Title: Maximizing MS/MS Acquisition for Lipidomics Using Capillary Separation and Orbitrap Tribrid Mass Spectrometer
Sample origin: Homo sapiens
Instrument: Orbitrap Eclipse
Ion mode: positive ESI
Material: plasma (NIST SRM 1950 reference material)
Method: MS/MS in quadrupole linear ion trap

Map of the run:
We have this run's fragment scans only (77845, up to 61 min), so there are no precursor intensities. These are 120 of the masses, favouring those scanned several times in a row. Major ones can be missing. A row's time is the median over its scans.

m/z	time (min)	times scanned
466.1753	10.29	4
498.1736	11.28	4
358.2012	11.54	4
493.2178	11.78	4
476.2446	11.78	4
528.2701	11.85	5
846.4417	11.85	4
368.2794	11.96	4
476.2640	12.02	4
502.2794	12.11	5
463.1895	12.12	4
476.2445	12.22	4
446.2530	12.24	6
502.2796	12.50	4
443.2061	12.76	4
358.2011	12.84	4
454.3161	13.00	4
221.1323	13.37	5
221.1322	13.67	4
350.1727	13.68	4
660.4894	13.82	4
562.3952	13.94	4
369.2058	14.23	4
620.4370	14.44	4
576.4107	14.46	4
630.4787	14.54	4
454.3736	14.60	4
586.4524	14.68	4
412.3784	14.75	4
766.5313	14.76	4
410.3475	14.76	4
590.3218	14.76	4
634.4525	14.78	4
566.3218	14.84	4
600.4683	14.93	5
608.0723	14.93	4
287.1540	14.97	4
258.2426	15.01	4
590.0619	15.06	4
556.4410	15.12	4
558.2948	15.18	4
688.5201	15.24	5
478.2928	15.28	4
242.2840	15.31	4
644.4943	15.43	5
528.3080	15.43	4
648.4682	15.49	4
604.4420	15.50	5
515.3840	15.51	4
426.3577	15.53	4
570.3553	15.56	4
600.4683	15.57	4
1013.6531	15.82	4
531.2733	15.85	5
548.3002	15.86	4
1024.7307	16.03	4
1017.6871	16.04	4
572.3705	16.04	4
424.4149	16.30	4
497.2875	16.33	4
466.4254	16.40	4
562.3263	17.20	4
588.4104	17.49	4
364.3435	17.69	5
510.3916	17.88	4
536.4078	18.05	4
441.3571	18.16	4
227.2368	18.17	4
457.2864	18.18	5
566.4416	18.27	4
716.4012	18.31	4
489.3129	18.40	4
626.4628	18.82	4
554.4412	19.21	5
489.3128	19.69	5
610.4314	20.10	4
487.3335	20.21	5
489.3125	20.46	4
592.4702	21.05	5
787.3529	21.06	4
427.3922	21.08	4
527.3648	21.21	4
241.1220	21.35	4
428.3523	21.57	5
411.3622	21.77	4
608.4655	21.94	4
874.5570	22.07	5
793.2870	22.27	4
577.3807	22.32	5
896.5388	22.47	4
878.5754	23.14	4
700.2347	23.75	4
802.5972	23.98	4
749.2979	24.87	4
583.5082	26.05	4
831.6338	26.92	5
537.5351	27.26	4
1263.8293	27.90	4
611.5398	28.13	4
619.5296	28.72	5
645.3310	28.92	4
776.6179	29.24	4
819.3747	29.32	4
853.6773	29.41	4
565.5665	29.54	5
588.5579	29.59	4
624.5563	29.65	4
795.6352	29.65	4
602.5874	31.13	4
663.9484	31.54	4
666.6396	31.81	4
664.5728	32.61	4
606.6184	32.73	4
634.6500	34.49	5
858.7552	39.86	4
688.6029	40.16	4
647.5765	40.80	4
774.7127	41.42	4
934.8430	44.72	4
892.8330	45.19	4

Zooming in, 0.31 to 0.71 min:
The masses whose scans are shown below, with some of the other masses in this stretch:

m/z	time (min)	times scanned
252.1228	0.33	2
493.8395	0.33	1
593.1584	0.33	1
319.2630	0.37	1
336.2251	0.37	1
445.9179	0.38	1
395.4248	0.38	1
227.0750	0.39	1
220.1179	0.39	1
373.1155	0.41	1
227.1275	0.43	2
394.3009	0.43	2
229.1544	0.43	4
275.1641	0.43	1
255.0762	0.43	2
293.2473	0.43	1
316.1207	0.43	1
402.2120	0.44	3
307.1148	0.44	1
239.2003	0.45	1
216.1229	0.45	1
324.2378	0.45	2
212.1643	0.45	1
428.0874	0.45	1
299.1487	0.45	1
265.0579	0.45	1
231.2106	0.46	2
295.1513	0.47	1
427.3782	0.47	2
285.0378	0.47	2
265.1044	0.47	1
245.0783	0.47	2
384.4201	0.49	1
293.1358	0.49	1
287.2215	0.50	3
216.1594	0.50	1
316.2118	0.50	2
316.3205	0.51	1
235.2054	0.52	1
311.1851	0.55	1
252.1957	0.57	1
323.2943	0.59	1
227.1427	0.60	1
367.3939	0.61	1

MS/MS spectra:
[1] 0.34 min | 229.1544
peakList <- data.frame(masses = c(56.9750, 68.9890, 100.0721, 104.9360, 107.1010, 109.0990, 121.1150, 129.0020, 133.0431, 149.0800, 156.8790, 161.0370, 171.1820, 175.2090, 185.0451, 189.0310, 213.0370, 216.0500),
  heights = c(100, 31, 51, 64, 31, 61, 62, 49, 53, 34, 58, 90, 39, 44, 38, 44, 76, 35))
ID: Ion formula probably C11H21N2O3+. A better scan would help confirm this. Much of the strong signal is not assigned to this ion.

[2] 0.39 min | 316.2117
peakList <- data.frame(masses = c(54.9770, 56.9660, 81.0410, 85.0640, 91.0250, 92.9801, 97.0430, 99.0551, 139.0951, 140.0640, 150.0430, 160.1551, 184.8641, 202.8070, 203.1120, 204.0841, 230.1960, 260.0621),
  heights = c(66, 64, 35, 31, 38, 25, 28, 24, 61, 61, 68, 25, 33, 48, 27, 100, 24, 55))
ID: Ion formula probably C16H30NO5+. A better scan would help confirm this. Much of the strong signal is not assigned to this ion.

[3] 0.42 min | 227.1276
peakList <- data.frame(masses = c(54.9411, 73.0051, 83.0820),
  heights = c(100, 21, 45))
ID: Composition C12H19O4+; not identified further. A better scan would help confirm this. Much of the strong signal is not assigned to this ion.

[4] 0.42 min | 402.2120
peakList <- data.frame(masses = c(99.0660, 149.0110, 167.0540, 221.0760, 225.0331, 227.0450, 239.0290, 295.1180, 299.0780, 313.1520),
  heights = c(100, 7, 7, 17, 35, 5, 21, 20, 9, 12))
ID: Ion formula probably C19H32NO8+. A better scan would help confirm this.

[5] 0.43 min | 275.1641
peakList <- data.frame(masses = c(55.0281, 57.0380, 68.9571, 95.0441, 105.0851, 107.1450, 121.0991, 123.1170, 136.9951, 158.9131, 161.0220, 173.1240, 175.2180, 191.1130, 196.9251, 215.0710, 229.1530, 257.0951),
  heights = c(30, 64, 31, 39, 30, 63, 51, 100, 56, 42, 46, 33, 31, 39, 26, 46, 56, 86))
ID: Ion formula probably C17H23O3+. Much of the strong signal is not assigned to this ion.

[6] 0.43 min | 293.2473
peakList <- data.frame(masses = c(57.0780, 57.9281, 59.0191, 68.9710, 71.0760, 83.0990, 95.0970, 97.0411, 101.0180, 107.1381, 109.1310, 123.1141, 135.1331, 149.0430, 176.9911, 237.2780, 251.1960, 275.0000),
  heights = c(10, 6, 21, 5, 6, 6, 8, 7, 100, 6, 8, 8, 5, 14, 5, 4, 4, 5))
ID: Ion formula probably C19H33O2+. A better scan would help confirm this. Much of the strong signal is not assigned to this ion.

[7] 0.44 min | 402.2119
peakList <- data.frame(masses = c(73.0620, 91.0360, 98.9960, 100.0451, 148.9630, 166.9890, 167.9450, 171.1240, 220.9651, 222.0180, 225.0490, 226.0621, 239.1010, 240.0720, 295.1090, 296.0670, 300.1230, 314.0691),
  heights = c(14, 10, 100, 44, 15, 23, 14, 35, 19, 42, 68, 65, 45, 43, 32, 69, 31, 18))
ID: Ion formula probably C19H32NO8+. A better scan would help confirm this. Much of the strong signal is not assigned to this ion.

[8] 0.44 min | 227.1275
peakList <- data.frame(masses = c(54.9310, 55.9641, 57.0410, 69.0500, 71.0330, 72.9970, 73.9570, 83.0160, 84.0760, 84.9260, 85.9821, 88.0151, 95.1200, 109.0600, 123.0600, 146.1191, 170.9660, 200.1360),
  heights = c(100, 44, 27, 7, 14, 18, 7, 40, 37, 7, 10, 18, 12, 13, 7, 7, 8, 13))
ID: Ion formula probably C12H19O4+. A better scan would help confirm this. Much of the strong signal is not assigned to this ion.

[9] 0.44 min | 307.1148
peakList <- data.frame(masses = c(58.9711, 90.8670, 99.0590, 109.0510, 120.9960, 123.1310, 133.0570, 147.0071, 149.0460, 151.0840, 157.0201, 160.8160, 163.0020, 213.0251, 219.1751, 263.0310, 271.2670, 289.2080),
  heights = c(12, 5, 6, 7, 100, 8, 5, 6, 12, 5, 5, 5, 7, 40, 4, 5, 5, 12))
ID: Ion formula probably C14H20NaO6+. A better scan would help confirm this. Much of the strong signal is not assigned to this ion.

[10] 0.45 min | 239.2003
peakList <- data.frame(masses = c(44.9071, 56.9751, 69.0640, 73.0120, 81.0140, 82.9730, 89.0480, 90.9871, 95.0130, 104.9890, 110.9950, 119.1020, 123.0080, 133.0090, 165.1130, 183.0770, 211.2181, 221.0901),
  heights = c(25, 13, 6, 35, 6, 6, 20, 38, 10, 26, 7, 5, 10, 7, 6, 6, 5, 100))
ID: Unassigned.

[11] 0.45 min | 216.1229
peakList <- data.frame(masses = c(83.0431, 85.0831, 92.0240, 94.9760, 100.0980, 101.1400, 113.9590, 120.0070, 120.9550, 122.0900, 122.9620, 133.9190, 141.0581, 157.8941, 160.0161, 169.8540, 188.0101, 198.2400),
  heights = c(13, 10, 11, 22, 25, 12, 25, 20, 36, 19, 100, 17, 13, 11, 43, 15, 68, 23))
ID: Ion formula probably C10H18NO4+. Much of the strong signal is not assigned to this ion.

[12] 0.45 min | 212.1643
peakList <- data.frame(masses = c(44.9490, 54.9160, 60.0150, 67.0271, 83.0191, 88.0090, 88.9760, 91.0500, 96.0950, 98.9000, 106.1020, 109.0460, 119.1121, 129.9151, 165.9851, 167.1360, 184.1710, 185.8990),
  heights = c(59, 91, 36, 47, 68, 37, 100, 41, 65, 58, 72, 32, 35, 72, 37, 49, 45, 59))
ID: Ion formula probably C12H22NO2+.

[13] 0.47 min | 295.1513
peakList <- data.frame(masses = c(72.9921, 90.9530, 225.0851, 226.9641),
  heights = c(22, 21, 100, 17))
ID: No annotation.

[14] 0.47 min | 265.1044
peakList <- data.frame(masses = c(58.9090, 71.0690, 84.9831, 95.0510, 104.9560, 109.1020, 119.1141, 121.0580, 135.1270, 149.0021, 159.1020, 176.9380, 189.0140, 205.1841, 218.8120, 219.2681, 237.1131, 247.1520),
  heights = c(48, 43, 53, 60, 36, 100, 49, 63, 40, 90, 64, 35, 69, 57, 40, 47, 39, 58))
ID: No confident match or formula.

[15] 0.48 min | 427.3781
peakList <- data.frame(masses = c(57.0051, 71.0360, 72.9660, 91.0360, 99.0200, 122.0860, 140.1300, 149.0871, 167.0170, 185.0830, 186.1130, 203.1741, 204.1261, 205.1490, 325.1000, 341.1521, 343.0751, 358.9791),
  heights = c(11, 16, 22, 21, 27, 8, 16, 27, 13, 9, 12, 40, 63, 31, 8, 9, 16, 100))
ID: Composition C26H51O4+; not identified further. A better scan would help confirm this. Much of the strong signal is not assigned to this ion.

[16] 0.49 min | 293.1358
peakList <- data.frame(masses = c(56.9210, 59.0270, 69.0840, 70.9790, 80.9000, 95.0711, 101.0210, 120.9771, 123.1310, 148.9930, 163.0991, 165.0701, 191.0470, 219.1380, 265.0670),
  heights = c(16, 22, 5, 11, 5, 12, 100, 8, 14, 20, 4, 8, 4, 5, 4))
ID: Ion formula probably C14H22NaO5+. Estimated probability 0.54.
Peak assignments:
m/z 101.0210 C2H6NaO3+
m/z 165.0701 C13H9+
m/z 219.1380 C14H19O2+

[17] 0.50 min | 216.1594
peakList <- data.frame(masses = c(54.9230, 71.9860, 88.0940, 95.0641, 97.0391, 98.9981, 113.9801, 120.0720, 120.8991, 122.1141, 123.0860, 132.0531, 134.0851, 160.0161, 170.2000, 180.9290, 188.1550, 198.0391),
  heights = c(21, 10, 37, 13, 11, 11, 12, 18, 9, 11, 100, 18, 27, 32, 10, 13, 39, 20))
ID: Ion formula probably C11H22NO3+. Much of the strong signal is not assigned to this ion.

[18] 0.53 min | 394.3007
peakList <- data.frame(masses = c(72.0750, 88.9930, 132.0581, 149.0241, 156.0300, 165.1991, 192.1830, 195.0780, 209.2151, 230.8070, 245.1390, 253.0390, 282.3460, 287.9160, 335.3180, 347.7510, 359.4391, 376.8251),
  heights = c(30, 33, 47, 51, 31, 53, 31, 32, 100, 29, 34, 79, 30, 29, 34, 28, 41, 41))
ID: No annotation.

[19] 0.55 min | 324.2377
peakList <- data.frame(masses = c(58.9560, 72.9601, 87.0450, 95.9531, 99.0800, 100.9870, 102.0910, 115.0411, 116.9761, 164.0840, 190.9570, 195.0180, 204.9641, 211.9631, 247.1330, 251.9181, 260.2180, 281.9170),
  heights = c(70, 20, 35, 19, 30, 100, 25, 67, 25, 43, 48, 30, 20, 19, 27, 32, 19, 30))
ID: Unknown.

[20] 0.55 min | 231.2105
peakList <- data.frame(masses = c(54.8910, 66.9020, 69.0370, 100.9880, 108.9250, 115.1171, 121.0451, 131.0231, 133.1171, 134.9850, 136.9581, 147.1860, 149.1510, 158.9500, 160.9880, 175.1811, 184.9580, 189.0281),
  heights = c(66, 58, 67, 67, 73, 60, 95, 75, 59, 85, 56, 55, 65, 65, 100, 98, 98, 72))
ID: Not annotated.

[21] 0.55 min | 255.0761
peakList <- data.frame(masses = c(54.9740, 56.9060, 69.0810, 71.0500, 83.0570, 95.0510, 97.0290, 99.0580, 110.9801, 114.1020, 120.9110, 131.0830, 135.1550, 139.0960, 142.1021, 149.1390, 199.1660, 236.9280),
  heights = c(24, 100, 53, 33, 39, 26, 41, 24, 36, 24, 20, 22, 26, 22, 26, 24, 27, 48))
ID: Unknown.

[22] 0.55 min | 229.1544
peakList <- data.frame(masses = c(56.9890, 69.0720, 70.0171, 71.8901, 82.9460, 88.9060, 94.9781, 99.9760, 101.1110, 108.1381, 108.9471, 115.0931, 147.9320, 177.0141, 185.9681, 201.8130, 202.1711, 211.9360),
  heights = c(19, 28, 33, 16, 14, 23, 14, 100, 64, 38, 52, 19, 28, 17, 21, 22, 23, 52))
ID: Ion formula probably C11H21N2O3+. A better scan would help confirm this. Much of the strong signal is not assigned to this ion.

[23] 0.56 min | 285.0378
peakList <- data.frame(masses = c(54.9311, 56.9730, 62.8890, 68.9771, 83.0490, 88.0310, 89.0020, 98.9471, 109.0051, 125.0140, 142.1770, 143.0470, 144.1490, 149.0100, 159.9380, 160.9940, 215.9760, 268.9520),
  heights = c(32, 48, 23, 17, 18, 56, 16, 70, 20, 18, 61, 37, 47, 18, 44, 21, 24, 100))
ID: Mass differences fit C6H8O6 to 109.0051.

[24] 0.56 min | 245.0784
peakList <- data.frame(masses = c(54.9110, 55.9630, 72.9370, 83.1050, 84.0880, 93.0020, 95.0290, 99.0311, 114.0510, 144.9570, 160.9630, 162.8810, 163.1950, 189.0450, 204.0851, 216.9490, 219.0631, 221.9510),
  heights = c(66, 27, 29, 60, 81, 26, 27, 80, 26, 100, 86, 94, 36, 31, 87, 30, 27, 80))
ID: Ion formula probably C12H14NaO4+. Much of the strong signal is not assigned to this ion.

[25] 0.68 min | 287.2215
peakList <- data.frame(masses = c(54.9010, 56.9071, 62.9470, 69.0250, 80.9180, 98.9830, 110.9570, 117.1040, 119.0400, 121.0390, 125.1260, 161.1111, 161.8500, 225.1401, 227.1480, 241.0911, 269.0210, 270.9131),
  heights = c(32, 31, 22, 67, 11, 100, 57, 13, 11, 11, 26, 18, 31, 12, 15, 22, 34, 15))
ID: No annotation.

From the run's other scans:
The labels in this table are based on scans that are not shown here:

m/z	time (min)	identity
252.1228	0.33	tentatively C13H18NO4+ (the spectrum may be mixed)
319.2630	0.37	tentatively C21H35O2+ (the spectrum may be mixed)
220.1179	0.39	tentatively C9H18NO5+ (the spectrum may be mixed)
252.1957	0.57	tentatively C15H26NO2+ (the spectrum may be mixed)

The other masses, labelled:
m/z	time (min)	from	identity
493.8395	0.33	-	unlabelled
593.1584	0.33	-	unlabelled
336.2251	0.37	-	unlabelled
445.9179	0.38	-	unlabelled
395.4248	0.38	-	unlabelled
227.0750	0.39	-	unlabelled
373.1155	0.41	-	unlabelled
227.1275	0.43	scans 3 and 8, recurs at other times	probably C12H19O4+ (the spectrum may be mixed) (perhaps background, or a peak's tail)
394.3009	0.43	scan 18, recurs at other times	unlabelled (perhaps background, or a peak's tail)
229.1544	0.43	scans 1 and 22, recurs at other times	tentatively C11H21N2O3+ (the spectrum may be mixed) (perhaps background, or a peak's tail)
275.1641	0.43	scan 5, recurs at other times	tentatively C17H23O3+ (the spectrum may be mixed) (perhaps background, or a peak's tail)
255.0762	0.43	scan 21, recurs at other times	unlabelled (perhaps background, or a peak's tail)
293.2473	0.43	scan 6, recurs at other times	tentatively C19H33O2+ (the spectrum may be mixed) (perhaps background, or a peak's tail)
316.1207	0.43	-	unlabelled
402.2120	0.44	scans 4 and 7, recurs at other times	tentatively C19H32NO8+ (perhaps background, or a peak's tail)
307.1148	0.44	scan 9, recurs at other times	tentatively C14H20NaO6+ (the spectrum may be mixed) (perhaps background, or a peak's tail)
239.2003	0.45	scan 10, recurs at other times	unlabelled (perhaps background, or a peak's tail)
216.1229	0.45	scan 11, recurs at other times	tentatively C10H18NO4+ (the spectrum may be mixed) (perhaps background, or a peak's tail)
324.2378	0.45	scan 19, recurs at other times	unlabelled (perhaps background, or a peak's tail)
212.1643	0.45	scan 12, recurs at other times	tentatively C12H22NO2+ (perhaps background, or a peak's tail)
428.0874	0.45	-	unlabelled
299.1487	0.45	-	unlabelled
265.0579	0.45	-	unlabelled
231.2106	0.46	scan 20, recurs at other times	unlabelled (perhaps background, or a peak's tail)
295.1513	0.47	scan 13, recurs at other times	unlabelled (perhaps background, or a peak's tail)
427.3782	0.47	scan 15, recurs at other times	probably C26H51O4+ (the spectrum may be mixed) (perhaps background, or a peak's tail)
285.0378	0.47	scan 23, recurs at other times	unlabelled (perhaps background, or a peak's tail)
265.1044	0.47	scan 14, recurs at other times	unlabelled (perhaps background, or a peak's tail)
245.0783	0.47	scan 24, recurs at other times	tentatively C12H14NaO4+ (the spectrum may be mixed) (perhaps background, or a peak's tail)
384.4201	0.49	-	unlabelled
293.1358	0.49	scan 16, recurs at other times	tentatively C14H22NaO5+ (perhaps background, or a peak's tail)
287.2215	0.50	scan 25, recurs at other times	unlabelled (perhaps background, or a peak's tail)
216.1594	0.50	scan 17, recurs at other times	tentatively C11H22NO3+ (the spectrum may be mixed) (perhaps background, or a peak's tail)
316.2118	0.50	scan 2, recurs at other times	tentatively C16H30NO5+ (the spectrum may be mixed) (perhaps background, or a peak's tail)
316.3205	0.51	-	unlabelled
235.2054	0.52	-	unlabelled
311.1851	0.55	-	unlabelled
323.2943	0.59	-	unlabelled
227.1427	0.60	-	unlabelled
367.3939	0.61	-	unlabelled